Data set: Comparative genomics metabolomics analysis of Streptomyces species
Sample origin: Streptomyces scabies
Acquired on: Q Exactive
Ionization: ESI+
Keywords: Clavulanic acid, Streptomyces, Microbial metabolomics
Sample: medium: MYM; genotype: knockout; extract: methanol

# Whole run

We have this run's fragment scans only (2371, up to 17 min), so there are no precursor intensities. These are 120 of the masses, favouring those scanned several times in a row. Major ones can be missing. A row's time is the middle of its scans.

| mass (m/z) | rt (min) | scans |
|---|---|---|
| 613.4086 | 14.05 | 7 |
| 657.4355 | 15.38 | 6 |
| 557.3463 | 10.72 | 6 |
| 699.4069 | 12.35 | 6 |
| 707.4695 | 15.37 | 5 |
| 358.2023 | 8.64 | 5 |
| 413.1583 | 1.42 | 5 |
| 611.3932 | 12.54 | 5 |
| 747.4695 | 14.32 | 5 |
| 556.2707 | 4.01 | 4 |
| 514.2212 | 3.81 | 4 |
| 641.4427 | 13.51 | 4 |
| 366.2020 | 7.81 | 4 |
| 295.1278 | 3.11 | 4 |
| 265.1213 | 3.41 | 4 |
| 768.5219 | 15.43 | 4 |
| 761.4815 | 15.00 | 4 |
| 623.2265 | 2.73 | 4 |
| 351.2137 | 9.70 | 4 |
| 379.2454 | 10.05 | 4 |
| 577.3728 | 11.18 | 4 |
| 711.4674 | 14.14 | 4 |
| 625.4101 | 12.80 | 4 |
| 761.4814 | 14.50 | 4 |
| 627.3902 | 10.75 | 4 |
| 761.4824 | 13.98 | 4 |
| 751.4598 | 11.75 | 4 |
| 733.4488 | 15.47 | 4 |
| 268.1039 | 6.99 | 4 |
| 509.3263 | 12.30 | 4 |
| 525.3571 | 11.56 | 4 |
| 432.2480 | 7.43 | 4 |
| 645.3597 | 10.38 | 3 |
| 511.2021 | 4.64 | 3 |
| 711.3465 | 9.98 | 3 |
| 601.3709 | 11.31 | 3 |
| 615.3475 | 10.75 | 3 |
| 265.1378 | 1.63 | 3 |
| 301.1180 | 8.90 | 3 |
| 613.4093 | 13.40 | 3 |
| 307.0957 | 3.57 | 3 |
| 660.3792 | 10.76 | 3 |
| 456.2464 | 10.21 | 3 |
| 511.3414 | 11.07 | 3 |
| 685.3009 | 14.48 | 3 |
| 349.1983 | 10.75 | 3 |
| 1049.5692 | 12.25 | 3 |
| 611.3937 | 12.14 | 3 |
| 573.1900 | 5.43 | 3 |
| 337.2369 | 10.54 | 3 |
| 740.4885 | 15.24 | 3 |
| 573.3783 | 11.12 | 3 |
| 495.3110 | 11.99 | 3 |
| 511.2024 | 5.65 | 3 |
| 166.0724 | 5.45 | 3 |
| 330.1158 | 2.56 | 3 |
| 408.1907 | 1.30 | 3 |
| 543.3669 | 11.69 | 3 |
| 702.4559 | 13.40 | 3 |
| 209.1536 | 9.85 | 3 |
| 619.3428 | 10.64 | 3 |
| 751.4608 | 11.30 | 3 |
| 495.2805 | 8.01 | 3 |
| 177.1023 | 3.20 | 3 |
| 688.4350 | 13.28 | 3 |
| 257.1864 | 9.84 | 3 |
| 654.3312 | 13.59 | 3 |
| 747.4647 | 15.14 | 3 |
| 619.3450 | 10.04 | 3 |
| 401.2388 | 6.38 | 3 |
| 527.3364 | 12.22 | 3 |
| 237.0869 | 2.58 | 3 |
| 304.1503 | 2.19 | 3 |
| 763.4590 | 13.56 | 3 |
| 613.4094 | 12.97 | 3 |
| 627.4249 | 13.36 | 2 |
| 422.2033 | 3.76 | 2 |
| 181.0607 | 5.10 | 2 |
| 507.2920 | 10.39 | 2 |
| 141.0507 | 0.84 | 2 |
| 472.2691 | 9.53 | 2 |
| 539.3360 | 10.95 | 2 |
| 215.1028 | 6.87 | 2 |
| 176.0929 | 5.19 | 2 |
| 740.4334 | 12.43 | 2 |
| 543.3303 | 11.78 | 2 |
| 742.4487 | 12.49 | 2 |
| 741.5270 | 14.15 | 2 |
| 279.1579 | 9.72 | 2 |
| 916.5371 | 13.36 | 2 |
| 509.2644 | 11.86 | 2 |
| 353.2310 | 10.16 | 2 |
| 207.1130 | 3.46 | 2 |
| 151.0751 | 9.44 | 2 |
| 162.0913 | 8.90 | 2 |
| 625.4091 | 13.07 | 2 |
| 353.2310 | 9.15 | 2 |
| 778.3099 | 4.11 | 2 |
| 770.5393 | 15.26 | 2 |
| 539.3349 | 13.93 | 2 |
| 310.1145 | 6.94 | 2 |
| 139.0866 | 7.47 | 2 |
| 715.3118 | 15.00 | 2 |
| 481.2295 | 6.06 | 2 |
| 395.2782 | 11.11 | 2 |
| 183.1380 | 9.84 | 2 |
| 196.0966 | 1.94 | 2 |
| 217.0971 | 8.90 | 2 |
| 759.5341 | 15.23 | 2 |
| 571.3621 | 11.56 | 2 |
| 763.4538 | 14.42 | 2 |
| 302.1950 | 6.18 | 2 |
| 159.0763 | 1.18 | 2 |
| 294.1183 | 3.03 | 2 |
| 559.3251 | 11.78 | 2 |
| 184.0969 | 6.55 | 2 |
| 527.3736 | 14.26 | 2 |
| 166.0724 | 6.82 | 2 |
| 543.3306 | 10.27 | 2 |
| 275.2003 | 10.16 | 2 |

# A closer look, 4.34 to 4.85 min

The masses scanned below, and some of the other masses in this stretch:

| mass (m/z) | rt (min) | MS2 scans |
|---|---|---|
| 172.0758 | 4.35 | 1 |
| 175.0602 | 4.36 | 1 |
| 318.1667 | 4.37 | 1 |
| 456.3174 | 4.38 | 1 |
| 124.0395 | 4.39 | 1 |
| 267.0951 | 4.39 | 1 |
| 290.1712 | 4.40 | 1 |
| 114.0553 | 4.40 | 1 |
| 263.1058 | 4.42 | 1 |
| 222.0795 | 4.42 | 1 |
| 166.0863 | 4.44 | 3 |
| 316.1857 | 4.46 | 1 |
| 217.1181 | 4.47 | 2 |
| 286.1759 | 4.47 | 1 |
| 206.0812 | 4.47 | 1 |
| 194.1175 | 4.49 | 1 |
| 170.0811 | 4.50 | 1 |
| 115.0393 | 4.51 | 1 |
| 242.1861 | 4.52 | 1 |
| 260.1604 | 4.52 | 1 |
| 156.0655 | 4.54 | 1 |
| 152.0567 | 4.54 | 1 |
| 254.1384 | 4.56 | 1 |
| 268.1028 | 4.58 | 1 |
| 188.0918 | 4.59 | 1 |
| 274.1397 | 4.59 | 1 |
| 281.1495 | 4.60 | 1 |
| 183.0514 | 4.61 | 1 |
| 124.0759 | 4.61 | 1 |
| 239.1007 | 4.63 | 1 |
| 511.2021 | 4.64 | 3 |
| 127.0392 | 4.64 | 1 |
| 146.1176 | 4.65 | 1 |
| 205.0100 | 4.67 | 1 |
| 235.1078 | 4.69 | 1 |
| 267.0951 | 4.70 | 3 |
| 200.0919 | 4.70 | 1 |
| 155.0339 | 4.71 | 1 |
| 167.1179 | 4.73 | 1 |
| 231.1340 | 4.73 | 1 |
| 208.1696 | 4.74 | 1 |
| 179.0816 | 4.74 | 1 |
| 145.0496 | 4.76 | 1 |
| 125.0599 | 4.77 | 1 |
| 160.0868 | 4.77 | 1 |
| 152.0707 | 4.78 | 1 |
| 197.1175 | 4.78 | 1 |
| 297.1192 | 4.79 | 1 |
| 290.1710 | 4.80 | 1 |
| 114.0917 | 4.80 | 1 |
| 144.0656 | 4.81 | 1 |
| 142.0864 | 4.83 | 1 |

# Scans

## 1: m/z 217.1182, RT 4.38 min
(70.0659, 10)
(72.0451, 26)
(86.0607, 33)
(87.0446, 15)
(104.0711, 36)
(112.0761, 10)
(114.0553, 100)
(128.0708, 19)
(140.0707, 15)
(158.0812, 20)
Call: Likely formula C9H16N2O4 ([M+H]+, ion C9H17N2O4+).
Ranked candidates for C9H16N2O4 [M+H]+:
  16% 4-(3-acetamidopropanoylamino)butanoic acid, CC(=O)NCCC(=O)NCCCC(=O)O (in silico)
  5% 4-(2-acetamidopropanoylamino)butanoic acid, CC(=O)NC(C)C(=O)NCCCC(=O)O
  79% not listed
Fragment ions:
  m/z 70.0659 C4H8N+ (loss of C5H9NO4)
  m/z 72.0451 C3H6NO+ (loss of C6H11NO3)
  m/z 86.0607 C4H8NO+ (loss of C5H9NO3)
  m/z 87.0446 C4H7O2+ (loss of C5H10N2O2)
  m/z 104.0711 C4H10NO2+ (loss of C5H7NO2)
  m/z 112.0761 C6H10NO+ (loss of C3H7NO3)
  m/z 114.0553 C5H8NO2+ (loss of C4H9NO2)
  m/z 128.0708 C6H10NO2+ (loss of C3H7NO2)
  m/z 140.0707 C7H10NO2+ (loss of C2H7NO2)
  m/z 158.0812 C7H12NO3+ (loss of C2H5NO)

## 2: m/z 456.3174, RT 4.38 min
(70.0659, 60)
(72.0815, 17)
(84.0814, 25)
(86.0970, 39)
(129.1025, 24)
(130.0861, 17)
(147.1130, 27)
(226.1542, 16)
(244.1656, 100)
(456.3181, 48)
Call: Likely formula C22H41N5O5 ([M+H]+, ion C22H42N5O5+). Class: Polypeptides.
Ranked candidates for C22H41N5O5 [M+H]+:
  4% CC(C)CC(N)C(=O)NC(C(=O)N1CCCC1C(=O)NC(CCCCN)C(=O)O)C(C)C (in silico)
  3% CCC(C)C(NC(=O)C(N)C(C)C)C(=O)N1CCCC1C(=O)NC(CCCCN)C(=O)O (in silico)
  3% CC(C)CC(NC(=O)C(N)C(C)C)C(=O)N1CCCC1C(=O)NC(CCCCN)C(=O)O (in silico)
  90% not listed
Fragment ions:
  m/z 70.0659 C4H8N+
  m/z 72.0815 C4H10N+
  m/z 84.0814 C5H10N+
  m/z 86.0970 C5H12N+
  m/z 129.1025 C6H13N2O+
  m/z 130.0861 C6H12NO2+
  m/z 147.1130 C6H15N2O2+
  m/z 244.1656 C11H22N3O3+
  m/z 456.3181 C22H42N5O5+ (precursor)

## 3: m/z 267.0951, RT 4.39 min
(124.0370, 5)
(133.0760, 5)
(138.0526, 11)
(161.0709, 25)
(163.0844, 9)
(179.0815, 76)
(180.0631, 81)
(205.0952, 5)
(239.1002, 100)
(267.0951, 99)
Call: Ion formula C10H16N2NaO5+; adduct and structure open. Another ion of the same compound would help confirm this.
Fragment ions:
  m/z 124.0370 C4H7NNaO2+ (loss of C6H9NO3)
  m/z 133.0760 C8H9N2+
  m/z 138.0526 C5H9NNaO2+ (loss of C5H7NO3)
  m/z 161.0709 C9H9N2O+
  m/z 163.0844 C7H12N2NaO+ (loss of C3H4O4)
  m/z 179.0815 C9H11N2O2+
  m/z 180.0631 C7H11NNaO3+ (loss of C3H5NO2)
  m/z 205.0952 C9H14N2NaO2+ (loss of CH2O3)
  m/z 239.1002 C9H16N2NaO4+ (loss of CO)
  m/z 267.0951 C10H16N2NaO5+ (precursor)

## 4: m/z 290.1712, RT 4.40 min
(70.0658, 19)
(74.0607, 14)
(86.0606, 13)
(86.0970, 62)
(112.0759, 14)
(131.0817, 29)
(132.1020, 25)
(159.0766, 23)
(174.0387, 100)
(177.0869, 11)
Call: Ion formula probably C12H24N3O5+. A better scan would help confirm this.
Fragment ions:
  m/z 70.0658 C4H8N+
  m/z 74.0607 C3H8NO+
  m/z 86.0606 C4H8NO+
  m/z 86.0970 C5H12N+
  m/z 112.0759 C6H10NO+ (loss of C6H14N2O4)
  m/z 131.0817 C5H11N2O2+ (loss of C7H13NO3)
  m/z 132.1020 C6H14NO2+ (loss of C6H10N2O3)
  m/z 159.0766 C6H11N2O3+ (loss of C6H13NO2)
  m/z 177.0869 C6H13N2O4+ (loss of C6H11NO)

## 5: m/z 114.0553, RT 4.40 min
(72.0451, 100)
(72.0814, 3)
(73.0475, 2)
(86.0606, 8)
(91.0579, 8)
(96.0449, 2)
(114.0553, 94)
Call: Ion formula C5H8NO2+; adduct and structure open. May be an in-source fragment.
Fragment ions:
  m/z 72.0451 C3H6NO+ (loss of C2H2O)
  m/z 86.0606 C4H8NO+ (loss of CO)
  m/z 114.0553 C5H8NO2+ (precursor)

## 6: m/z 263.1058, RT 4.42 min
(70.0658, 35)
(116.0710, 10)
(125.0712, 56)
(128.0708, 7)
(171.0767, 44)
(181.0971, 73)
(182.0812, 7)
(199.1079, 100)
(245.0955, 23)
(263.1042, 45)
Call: Likely formula C10H18N2O4S ([M+H]+, ion C10H19N2O4S+). Class: Carboxylic acids and derivatives.
Ranked candidates for C10H18N2O4S [M+H]+:
  15% CS(=O)CCC(N)C(=O)N1CCCC1C(=O)O (in silico)
  85% not listed
Fragment ions:
  m/z 70.0658 C4H8N+ (loss of C6H11NO4S)
  m/z 116.0710 C5H10NO2+ (loss of C5H9NO2S)
  m/z 125.0712 C6H9N2O+ (loss of C4H10O3S)
  m/z 128.0708 C6H10NO2+ (loss of C4H9NO2S)
  m/z 171.0767 C7H11N2O3+ (loss of C3H8OS)
  m/z 181.0971 C9H13N2O2+
  m/z 182.0812 C9H12NO3+
  m/z 199.1079 C9H15N2O3+ (loss of CH4OS)
  m/z 245.0955 C10H17N2O3S+ (loss of H2O)
  m/z 263.1042 C10H19N2O4S+ (precursor)

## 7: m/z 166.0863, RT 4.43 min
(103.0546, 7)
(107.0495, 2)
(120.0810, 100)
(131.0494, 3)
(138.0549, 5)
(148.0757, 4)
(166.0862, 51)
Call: Likely formula C9H11NO2 ([M+H]+, ion C9H12NO2+).
Ranked candidates for C9H11NO2 [M+H]+:
  44% Phenylalanine, NC(Cc1ccccc1)C(=O)O
  56% not listed
Fragment ions:
  m/z 103.0546 C8H7+ (loss of CH5NO2)
  m/z 120.0810 C8H10N+ (loss of CH2O2)
  m/z 138.0549 C7H8NO2+ (loss of C2H4)
  m/z 166.0862 C9H12NO2+ (precursor)

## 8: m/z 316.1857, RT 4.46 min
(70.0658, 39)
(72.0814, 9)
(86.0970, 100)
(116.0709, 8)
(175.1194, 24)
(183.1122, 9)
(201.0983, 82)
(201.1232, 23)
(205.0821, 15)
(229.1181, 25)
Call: Likely formula C14H25N3O5 ([M+H]+, ion C14H26N3O5+). A better scan would help confirm this.
Fragment ions:
  m/z 70.0658 C4H8N+
  m/z 72.0814 C4H10N+
  m/z 86.0970 C5H12N+
  m/z 116.0709 C5H10NO2+
  m/z 183.1122 C9H15N2O2+ (loss of C5H11NO3)
  m/z 201.1232 C9H17N2O3+ (loss of C5H9NO2)
  m/z 205.0821 C7H13N2O5+ (loss of C7H13N)
  m/z 229.1181 C10H17N2O4+ (loss of C4H9NO)

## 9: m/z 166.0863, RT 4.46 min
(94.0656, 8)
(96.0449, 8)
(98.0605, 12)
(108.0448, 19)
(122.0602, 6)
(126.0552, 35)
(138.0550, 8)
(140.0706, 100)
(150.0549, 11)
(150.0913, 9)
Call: Ion formula C9H12NO2+; adduct and structure open.
Fragment ions:
  m/z 94.0656 C6H8N+ (loss of C3H4O2)
  m/z 96.0449 C5H6NO+ (loss of C4H6O)
  m/z 98.0605 C5H8NO+ (loss of C4H4O)
  m/z 108.0448 C6H6NO+ (loss of C3H6O)
  m/z 122.0602 C7H8NO+ (loss of C2H4O)
  m/z 126.0552 C6H8NO2+ (loss of C3H4)
  m/z 138.0550 C7H8NO2+ (loss of C2H4)
  m/z 140.0706 C7H10NO2+ (loss of C2H2)
  m/z 150.0549 C8H8NO2+ (loss of CH4)

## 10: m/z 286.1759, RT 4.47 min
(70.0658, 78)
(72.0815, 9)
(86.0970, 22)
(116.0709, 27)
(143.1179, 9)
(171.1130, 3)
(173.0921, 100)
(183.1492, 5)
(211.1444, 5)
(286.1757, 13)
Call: [M+H]+ of C13H23N3O4; a weak lead is Ile-Pro-Gly, CCC(C)C(N)C(=O)N1CCCC1C(=O)NCC(=O)O or something close to it. Class: Carboxylic acids and derivatives.
Fragment ions:
  m/z 70.0658 C4H8N+
  m/z 72.0815 C4H10N+
  m/z 86.0970 C5H12N+
  m/z 116.0709 C5H10NO2+ (loss of C8H14N2O2)
  m/z 143.1179 C7H15N2O+ (loss of C6H9NO3)
  m/z 173.0921 C7H13N2O3+ (loss of C6H11NO)
  m/z 183.1492 C10H19N2O+ (loss of C3H5NO3)
  m/z 211.1444 C11H19N2O2+ (loss of C2H5NO2)
  m/z 286.1757 C13H24N3O4+ (precursor)

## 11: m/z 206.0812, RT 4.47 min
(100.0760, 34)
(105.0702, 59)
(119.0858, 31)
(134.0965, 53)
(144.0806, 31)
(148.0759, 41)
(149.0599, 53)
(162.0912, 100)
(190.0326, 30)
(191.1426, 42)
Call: Ion formula probably C11H12NO3+.
Fragment ions:
  m/z 105.0702 C8H9+ (loss of C3H3NO3)
  m/z 119.0858 C9H11+ (loss of C2HNO3)
  m/z 134.0965 C9H12N+ (loss of C2O3)
  m/z 144.0806 C10H10N+ (loss of CH2O3)
  m/z 148.0759 C9H10NO+ (loss of C2H2O2)
  m/z 149.0599 C9H9O2+ (loss of C2H3NO)
  m/z 162.0912 C10H12NO+ (loss of CO2)

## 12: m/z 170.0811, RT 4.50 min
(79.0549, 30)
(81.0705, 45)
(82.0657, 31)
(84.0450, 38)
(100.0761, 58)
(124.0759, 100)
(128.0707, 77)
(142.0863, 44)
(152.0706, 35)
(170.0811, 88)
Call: Ion formula C8H12NO3+; adduct and structure open.
Fragment ions:
  m/z 79.0549 C6H7+ (loss of C2H5NO3)
  m/z 81.0705 C6H9+ (loss of C2H3NO3)
  m/z 82.0657 C5H8N+ (loss of C3H4O3)
  m/z 84.0450 C4H6NO+ (loss of C4H6O2)
  m/z 100.0761 C5H10NO+ (loss of C3H2O2)
  m/z 124.0759 C7H10NO+ (loss of CH2O2)
  m/z 128.0707 C6H10NO2+ (loss of C2H2O)
  m/z 142.0863 C7H12NO2+ (loss of CO)
  m/z 152.0706 C8H10NO2+ (loss of H2O)
  m/z 170.0811 C8H12NO3+ (precursor)

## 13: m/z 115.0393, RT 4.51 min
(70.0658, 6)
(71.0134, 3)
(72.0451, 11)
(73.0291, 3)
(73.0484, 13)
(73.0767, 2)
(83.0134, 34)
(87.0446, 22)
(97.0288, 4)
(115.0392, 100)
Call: Precursor loses H2O to 97.0288, CO to 87.0446, CH4O to 83.0134. Fragments with one fitting formula: 97.0288 C5H5O2+, 87.0446 C4H7O2+, 83.0134 C4H3O2+, 73.0291 C3H5O2+, 71.0134 C3H3O2+.

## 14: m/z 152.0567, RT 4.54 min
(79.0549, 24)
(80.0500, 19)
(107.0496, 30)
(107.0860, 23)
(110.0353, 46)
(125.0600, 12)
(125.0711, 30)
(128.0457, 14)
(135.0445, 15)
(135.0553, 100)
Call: Ion formula probably C5H6N5O+. Some main peaks are unassigned, so the spectrum may be mixed.

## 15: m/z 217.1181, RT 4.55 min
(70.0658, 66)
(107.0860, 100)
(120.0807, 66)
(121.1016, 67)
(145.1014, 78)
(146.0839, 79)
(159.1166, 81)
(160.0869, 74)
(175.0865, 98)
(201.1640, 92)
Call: Ion formula probably C9H17N2O4+. Another ion of the same compound would help confirm this.

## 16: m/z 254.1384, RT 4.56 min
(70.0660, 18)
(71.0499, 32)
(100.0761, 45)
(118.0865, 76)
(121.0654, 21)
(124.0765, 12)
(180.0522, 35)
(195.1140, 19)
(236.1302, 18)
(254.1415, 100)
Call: Fragments with one fitting formula: 124.0765 C7H10NO+, 121.0654 C8H9O+, 118.0865 C5H12NO2+, 100.0761 C5H10NO+.

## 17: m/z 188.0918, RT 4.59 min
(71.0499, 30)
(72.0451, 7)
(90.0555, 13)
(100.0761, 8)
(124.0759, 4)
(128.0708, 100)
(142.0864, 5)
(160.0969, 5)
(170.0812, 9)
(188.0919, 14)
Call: Ion formula C8H14NO4+; adduct and structure open.
Fragment ions:
  m/z 71.0499 C4H7O+ (loss of C4H7NO3)
  m/z 72.0451 C3H6NO+ (loss of C5H8O3)
  m/z 90.0555 C3H8NO2+ (loss of C5H6O2)
  m/z 100.0761 C5H10NO+ (loss of C3H4O3)
  m/z 128.0708 C6H10NO2+ (loss of C2H4O2)
  m/z 142.0864 C7H12NO2+ (loss of CH2O2)
  m/z 160.0969 C7H14NO3+ (loss of CO)
  m/z 170.0812 C8H12NO3+ (loss of H2O)
  m/z 188.0919 C8H14NO4+ (precursor)

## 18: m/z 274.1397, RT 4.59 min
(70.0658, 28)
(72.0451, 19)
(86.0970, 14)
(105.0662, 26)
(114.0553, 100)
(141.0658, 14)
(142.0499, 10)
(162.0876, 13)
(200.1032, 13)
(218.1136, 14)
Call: Ion formula probably C11H20N3O5+.
Fragment ions:
  m/z 70.0658 C4H8N+
  m/z 72.0451 C3H6NO+
  m/z 86.0970 C5H12N+ (loss of C6H8N2O5)
  m/z 105.0662 C3H9N2O2+ (loss of C8H11NO3)
  m/z 114.0553 C5H8NO2+ (loss of C6H12N2O3)
  m/z 141.0658 C6H9N2O2+ (loss of C5H11NO3)
  m/z 142.0499 C6H8NO3+ (loss of C5H12N2O2)
  m/z 162.0876 C5H12N3O3+ (loss of C6H8O2)
  m/z 200.1032 C8H14N3O3+ (loss of C3H6O2)
  m/z 218.1136 C8H16N3O4+ (loss of C3H4O)

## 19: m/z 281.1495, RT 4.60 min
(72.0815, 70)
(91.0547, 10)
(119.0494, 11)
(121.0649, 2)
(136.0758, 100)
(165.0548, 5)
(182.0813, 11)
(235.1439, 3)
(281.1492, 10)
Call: [M+H]+ of C14H20N2O4; a weak lead is Val-Tyr, CC(C)C(N)C(=O)NC(Cc1ccc(O)cc1)C(=O)O or something close to it. Class: Carboxylic acids and derivatives.
Ranked candidates for C14H20N2O4 [M+H]+:
  22% Val-Tyr, CC(C)C(N)C(=O)NC(Cc1ccc(O)cc1)C(=O)O
  5% Tyrosyl-Valine, CC(C)C(NC(=O)C(N)Cc1ccc(O)cc1)C(=O)O
  73% not listed
Fragment ions:
  m/z 72.0815 C4H10N+
  m/z 91.0547 C7H7+ (loss of C7H14N2O4)
  m/z 119.0494 C8H7O+ (loss of C6H14N2O3)
  m/z 136.0758 C8H10NO+ (loss of C6H11NO3)
  m/z 165.0548 C9H9O3+ (loss of C5H12N2O)
  m/z 182.0813 C9H12NO3+ (loss of C5H9NO)
  m/z 281.1492 C14H21N2O4+ (precursor)

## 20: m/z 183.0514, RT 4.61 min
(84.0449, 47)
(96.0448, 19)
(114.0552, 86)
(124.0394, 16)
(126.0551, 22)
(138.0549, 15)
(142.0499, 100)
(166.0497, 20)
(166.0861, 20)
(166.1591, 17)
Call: Ion formula C6H7N4O3+; adduct and structure open. A better scan would help confirm this.

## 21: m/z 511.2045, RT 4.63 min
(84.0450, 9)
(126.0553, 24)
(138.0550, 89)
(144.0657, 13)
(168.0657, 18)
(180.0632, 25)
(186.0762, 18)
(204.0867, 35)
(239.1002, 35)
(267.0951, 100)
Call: Candidate ion formulas, none certain: C25H32N2NaO8+ 0.33. Fragments with one fitting formula: 168.0657 C8H10NO3+, 144.0657 C6H10NO3+, 138.0550 C7H8NO2+, 126.0553 C6H8NO2+, 84.0450 C4H6NO+.

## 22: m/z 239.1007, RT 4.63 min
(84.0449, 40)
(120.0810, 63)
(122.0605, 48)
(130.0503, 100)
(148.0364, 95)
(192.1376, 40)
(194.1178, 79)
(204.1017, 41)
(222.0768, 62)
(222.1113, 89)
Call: Fragments with one fitting formula: 130.0503 C5H8NO3+, 84.0449 C4H6NO+. Commonly read as 84.0449 (glutamate or glutamine fragment), though other structures fit.

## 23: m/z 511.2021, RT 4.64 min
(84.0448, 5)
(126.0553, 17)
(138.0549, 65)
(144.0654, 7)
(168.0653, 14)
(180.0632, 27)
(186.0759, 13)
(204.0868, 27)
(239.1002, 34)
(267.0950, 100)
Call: Fragments with one fitting formula: 144.0654 C6H10NO3+, 138.0549 C7H8NO2+, 126.0553 C6H8NO2+.

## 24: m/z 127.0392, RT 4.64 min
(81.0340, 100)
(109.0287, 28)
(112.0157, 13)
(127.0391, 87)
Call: Ion formula C6H7O3+; adduct and structure open.
Fragment ions:
  m/z 81.0340 C5H5O+ (loss of CH2O2)
  m/z 109.0287 C6H5O2+ (loss of H2O)
  m/z 112.0157 C5H4O3+•
  m/z 127.0391 C6H7O3+ (precursor)

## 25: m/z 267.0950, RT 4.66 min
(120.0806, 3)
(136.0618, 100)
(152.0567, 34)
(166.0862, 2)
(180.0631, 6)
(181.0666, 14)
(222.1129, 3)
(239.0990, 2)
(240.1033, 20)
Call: Ion formula probably C10H16N2NaO5+. Another ion of the same compound would help confirm this.
Fragment ions:
  m/z 180.0631 C7H11NNaO3+ (loss of C3H5NO2)

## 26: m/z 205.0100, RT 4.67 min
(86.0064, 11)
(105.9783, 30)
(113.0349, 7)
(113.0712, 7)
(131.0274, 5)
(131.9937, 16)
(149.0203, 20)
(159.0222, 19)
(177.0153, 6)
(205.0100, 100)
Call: [M+H]+ of C6H8N2O2S2; a weak lead is 3,4-dithia-7,9-diazabicyclo[4.2.2]decane-8,10-dione, O=C1NC2CSSCC1NC2=O or something close to it.
Fragment ions:
  m/z 86.0064 C3H4NS+ (loss of C3H5NO2S)
  m/z 105.9783 C2H4NS2+ (loss of C4H5NO2)
  m/z 113.0349 C4H5N2O2+ (loss of C2H4S2)
  m/z 113.0712 C5H9N2O+ (loss of COS2)
  m/z 131.0274 C4H7N2OS+ (loss of C2H2OS)
  m/z 131.9937 C4H6NS2+ (loss of C2H3NO2)
  m/z 149.0203 C4H9N2S2+ (loss of C2O2)
  m/z 159.0222 C5H7N2O2S+ (loss of CH2S)
  m/z 177.0153 C5H9N2OS2+ (loss of CO)
  m/z 205.0100 C6H9N2O2S2+ (precursor)

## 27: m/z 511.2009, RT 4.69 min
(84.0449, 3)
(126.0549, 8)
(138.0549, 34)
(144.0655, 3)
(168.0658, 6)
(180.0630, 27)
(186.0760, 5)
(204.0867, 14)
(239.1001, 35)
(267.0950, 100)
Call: Fragments with one fitting formula: 168.0658 C8H10NO3+, 138.0549 C7H8NO2+, 126.0549 C6H8NO2+.

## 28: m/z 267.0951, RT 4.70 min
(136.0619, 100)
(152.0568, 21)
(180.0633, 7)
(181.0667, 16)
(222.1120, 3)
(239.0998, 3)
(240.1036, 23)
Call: Ion formula probably C10H16N2NaO5+. Another ion of the same compound would help confirm this.
Fragment ions:
  m/z 180.0633 C7H11NNaO3+ (loss of C3H5NO2)

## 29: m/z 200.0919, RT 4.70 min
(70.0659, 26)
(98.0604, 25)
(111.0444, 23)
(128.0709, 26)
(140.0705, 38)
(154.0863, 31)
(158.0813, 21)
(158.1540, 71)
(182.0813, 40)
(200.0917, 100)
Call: Ion formula C9H14NO4+; adduct and structure open.
Fragment ions:
  m/z 70.0659 C4H8N+ (loss of C5H6O4)
  m/z 98.0604 C5H8NO+ (loss of C4H6O3)
  m/z 111.0444 C6H7O2+ (loss of C3H7NO2)
  m/z 128.0709 C6H10NO2+ (loss of C3H4O2)
  m/z 140.0705 C7H10NO2+ (loss of C2H4O2)
  m/z 154.0863 C8H12NO2+ (loss of CH2O2)
  m/z 158.0813 C7H12NO3+ (loss of C2H2O)
  m/z 182.0813 C9H12NO3+ (loss of H2O)
  m/z 200.0917 C9H14NO4+ (precursor)

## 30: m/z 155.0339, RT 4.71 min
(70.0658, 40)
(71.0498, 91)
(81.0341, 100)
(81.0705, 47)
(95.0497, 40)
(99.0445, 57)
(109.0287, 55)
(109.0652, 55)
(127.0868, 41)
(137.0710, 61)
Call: Precursor loses CH2O2 to 109.0287, C2H2O3 to 81.0341. Fragments with one fitting formula: 109.0287 C6H5O2+, 99.0445 C5H7O2+, 95.0497 C6H7O+, 81.0341 C5H5O+, 71.0498 C4H7O+.

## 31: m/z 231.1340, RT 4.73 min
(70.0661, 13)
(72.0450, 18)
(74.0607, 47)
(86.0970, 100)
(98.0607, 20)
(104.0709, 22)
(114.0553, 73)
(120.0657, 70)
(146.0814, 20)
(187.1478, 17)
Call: Likely formula C10H18N2O4 ([M+H]+, ion C10H19N2O4+). Class: Carboxylic acids and derivatives.
Fragment ions:
  m/z 70.0661 C4H8N+ (loss of C6H11NO4)
  m/z 72.0450 C3H6NO+ (loss of C7H13NO3)
  m/z 74.0607 C3H8NO+ (loss of C7H11NO3)
  m/z 86.0970 C5H12N+ (loss of C5H7NO4)
  m/z 98.0607 C5H8NO+ (loss of C5H11NO3)
  m/z 104.0709 C4H10NO2+ (loss of C6H9NO2)
  m/z 114.0553 C5H8NO2+ (loss of C5H11NO2)
  m/z 120.0657 C4H10NO3+ (loss of C6H9NO)
  m/z 146.0814 C6H12NO3+ (loss of C4H7NO)

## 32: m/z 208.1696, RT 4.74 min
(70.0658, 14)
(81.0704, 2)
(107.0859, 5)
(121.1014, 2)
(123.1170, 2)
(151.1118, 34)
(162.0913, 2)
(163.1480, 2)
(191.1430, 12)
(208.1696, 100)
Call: Likely formula C13H21NO ([M+H]+, ion C13H22NO+).
Fragment ions:
  m/z 70.0658 C4H8N+ (loss of C9H14O)
  m/z 81.0704 C6H9+ (loss of C7H13NO)
  m/z 107.0859 C8H11+ (loss of C5H11NO)
  m/z 121.1014 C9H13+ (loss of C4H9NO)
  m/z 123.1170 C9H15+ (loss of C4H7NO)
  m/z 151.1118 C10H15O+ (loss of C3H7N)
  m/z 163.1480 C12H19+ (loss of CH3NO)
  m/z 191.1430 C13H19O+ (loss of NH3)
  m/z 208.1696 C13H22NO+ (precursor)

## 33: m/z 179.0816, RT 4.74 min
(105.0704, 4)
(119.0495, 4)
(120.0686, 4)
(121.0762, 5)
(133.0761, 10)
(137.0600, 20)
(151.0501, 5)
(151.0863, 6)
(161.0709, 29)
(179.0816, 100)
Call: Ion formula C9H11N2O2+; adduct and structure open.
Fragment ions:
  m/z 105.0704 C8H9+ (loss of CH2N2O2)
  m/z 119.0495 C8H7O+ (loss of CH4N2O)
  m/z 120.0686 C7H8N2+•
  m/z 121.0762 C7H9N2+ (loss of C2H2O2)
  m/z 133.0761 C8H9N2+ (loss of CH2O2)
  m/z 137.0600 C8H9O2+ (loss of CH2N2)
  m/z 151.0501 C7H7N2O2+ (loss of C2H4)
  m/z 151.0863 C8H11N2O+ (loss of CO)
  m/z 161.0709 C9H9N2O+ (loss of H2O)
  m/z 179.0816 C9H11N2O2+ (precursor)

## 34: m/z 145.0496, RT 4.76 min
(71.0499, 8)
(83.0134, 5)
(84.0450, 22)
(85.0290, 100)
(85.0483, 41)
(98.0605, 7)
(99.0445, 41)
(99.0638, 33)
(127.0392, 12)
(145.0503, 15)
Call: Ion formula C6H9O4+; adduct and structure open.
Fragment ions:
  m/z 71.0499 C4H7O+ (loss of C2H2O3)
  m/z 83.0134 C4H3O2+ (loss of C2H6O2)
  m/z 85.0290 C4H5O2+ (loss of C2H4O2)
  m/z 99.0445 C5H7O2+ (loss of CH2O2)
  m/z 127.0392 C6H7O3+ (loss of H2O)
  m/z 145.0503 C6H9O4+ (precursor)

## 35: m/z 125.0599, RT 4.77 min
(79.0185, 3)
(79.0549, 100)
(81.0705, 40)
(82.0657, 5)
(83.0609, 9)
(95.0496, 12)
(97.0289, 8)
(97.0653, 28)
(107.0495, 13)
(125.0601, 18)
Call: Likely formula C7H8O2 ([M+H]+, ion C7H9O2+).
Fragment ions:
  m/z 79.0549 C6H7+ (loss of CH2O2)
  m/z 81.0705 C6H9+ (loss of CO2)
  m/z 95.0496 C6H7O+ (loss of CH2O)
  m/z 97.0289 C5H5O2+ (loss of C2H4)
  m/z 97.0653 C6H9O+ (loss of CO)
  m/z 107.0495 C7H7O+ (loss of H2O)
  m/z 125.0601 C7H9O2+ (precursor)

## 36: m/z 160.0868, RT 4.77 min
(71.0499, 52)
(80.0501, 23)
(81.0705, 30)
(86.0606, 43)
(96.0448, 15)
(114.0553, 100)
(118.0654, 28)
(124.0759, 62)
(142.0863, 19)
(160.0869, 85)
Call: Ion formula probably C9H10N3+. This spectrum alone may not be enough to confirm it.

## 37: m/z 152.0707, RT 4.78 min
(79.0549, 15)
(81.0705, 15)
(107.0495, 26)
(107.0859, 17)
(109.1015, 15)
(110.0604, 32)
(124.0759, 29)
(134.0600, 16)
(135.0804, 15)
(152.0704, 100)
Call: Ion formula C8H10NO2+; adduct and structure open.
Fragment ions:
  m/z 79.0549 C6H7+ (loss of C2H3NO2)
  m/z 81.0705 C6H9+ (loss of C2HNO2)
  m/z 107.0495 C7H7O+ (loss of CH3NO)
  m/z 110.0604 C6H8NO+ (loss of C2H2O)
  m/z 124.0759 C7H10NO+ (loss of CO)
  m/z 134.0600 C8H8NO+ (loss of H2O)
  m/z 152.0704 C8H10NO2+ (precursor)

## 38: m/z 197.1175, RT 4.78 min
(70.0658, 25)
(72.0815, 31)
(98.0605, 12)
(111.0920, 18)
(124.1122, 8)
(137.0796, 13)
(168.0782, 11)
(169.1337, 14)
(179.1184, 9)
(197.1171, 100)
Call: Fragments with one fitting formula: 124.1122 C8H14N+, 72.0815 C4H10N+.

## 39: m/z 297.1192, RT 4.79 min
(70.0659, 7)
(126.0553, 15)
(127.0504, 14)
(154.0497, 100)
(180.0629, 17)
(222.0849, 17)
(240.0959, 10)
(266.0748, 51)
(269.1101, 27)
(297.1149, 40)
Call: Ion formula probably C12H17N4O5+. Another ion of the same compound would help confirm this.
Fragment ions:
  m/z 70.0659 C4H8N+
  m/z 126.0553 C6H8NO2+ (loss of C6H9N3O3)
  m/z 127.0504 C5H7N2O2+ (loss of C7H10N2O3)
  m/z 154.0497 C7H8NO3+ (loss of C5H9N3O2)

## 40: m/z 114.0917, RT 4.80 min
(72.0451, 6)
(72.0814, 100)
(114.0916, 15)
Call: Ion formula probably C6H12NO+.
Ranked candidates for C6H11NO [M+H]+:
  15% N-cyclopropyl-N-methylacetamide, CC(=O)N(C)C1CC1
  5% 1-(2,2-dimethylaziridin-1-yl)ethanone, CC(=O)N1CC1(C)C
  5% N-acetylpyrrolidine, CC(=O)N1CCCC1
  75% not listed
Fragment ions:
  m/z 72.0451 C3H6NO+ (loss of C3H6)
  m/z 72.0814 C4H10N+ (loss of C2H2O)
  m/z 114.0916 C6H12NO+ (precursor)

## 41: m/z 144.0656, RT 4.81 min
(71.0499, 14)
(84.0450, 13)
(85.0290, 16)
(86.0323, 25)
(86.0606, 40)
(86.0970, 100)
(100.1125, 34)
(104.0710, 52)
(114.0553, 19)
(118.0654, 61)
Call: Ion formula C6H10NO3+; adduct and structure open. A better scan would help confirm this. Some main peaks are unassigned, so the spectrum may be mixed.

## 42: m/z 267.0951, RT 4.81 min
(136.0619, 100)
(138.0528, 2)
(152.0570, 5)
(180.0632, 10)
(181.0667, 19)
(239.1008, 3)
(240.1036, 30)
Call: Likely formula C10H16N2O5 ([M+Na]+, ion C10H16N2NaO5+). Class: Carboxylic acids and derivatives. Another ion of the same compound would help confirm this.
Fragment ions:
  m/z 180.0632 C7H11NNaO3+ (loss of C3H5NO2)

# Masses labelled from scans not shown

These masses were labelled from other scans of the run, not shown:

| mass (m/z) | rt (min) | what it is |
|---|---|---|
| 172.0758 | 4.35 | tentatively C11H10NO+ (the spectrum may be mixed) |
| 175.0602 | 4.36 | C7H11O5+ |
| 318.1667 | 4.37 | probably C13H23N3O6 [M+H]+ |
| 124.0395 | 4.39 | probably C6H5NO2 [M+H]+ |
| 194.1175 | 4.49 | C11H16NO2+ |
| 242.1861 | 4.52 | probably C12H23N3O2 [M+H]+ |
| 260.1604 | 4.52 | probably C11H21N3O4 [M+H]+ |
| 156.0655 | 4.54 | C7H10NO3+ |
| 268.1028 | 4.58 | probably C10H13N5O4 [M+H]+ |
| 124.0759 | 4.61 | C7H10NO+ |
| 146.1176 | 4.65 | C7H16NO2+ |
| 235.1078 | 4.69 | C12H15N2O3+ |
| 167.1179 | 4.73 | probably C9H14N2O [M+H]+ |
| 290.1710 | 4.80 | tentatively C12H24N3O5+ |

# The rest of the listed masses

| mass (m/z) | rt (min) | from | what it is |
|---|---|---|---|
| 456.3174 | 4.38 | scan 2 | probably C22H41N5O5 [M+H]+ |
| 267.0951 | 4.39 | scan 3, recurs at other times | probably C10H16N2NaO5+ (perhaps background, or a peak's tail) |
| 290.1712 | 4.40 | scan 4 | tentatively C12H24N3O5+ |
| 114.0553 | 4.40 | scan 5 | C5H8NO2+ |
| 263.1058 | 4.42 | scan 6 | probably C10H18N2O4S [M+H]+ |
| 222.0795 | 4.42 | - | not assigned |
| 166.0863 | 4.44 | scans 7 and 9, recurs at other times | probably C9H11NO2 [M+H]+ (perhaps background, or a peak's tail) |
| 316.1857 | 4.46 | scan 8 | probably C14H25N3O5 [M+H]+ |
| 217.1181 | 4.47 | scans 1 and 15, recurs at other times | probably C9H16N2O4 [M+H]+ (perhaps background, or a peak's tail) |
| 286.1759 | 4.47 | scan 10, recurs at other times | tentatively Ile-Pro-Gly or an isomer, C13H23N3O4 [M+H]+ (perhaps background, or a peak's tail) |
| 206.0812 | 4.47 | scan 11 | tentatively C11H12NO3+ |
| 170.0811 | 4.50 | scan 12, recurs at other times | C8H12NO3+ (perhaps background, or a peak's tail) |
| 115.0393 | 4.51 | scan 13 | not assigned |
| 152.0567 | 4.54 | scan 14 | tentatively C5H6N5O+ (the spectrum may be mixed) |
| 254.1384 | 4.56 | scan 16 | not assigned |
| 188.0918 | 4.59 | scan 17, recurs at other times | C8H14NO4+ (perhaps background, or a peak's tail) |
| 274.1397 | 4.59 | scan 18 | tentatively C11H20N3O5+ |
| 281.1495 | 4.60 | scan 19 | tentatively Val-Tyr or an isomer, C14H20N2O4 [M+H]+ |
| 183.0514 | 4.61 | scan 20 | probably C6H7N4O3+ |
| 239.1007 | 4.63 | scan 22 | not assigned |
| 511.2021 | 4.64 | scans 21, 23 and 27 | not assigned |
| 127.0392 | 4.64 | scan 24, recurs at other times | C6H7O3+ (perhaps background, or a peak's tail) |
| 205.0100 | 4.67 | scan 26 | tentatively 3,4-dithia-7,9-diazabicyclo[4.2.2]decane-8,10-dione or an isomer, C6H8N2O2S2 [M+H]+ |
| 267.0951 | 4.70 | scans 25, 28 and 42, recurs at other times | probably C10H16N2O5 [M+Na]+ (perhaps background, or a peak's tail) |
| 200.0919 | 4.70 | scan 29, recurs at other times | C9H14NO4+ (perhaps background, or a peak's tail) |
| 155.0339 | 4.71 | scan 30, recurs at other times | not assigned (perhaps background, or a peak's tail) |
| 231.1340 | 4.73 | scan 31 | probably C10H18N2O4 [M+H]+ |
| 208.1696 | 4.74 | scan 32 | probably C13H21NO [M+H]+ |
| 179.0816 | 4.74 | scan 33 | C9H11N2O2+ |
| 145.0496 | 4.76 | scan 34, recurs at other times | C6H9O4+ (perhaps background, or a peak's tail) |
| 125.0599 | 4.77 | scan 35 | probably C7H8O2 [M+H]+ |
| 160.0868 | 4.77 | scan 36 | tentatively C9H10N3+ |
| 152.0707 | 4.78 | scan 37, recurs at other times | C8H10NO2+ (perhaps background, or a peak's tail) |
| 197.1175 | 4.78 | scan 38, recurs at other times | not assigned (perhaps background, or a peak's tail) |
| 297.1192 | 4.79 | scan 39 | tentatively C12H17N4O5+ |
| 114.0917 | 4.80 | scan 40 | tentatively C6H12NO+ |
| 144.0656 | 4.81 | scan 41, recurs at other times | probably C6H10NO3+ (the spectrum may be mixed) (perhaps background, or a peak's tail) |
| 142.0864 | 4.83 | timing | probably [M+NH4]+ of the molecule that gives 125.0599 (C7H8O2) |

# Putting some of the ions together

- At 4.77 min, 2 masses probably come from one molecule, C7H8O2: 125.0599 [M+H]+ and 142.0864 [M+NH4]+.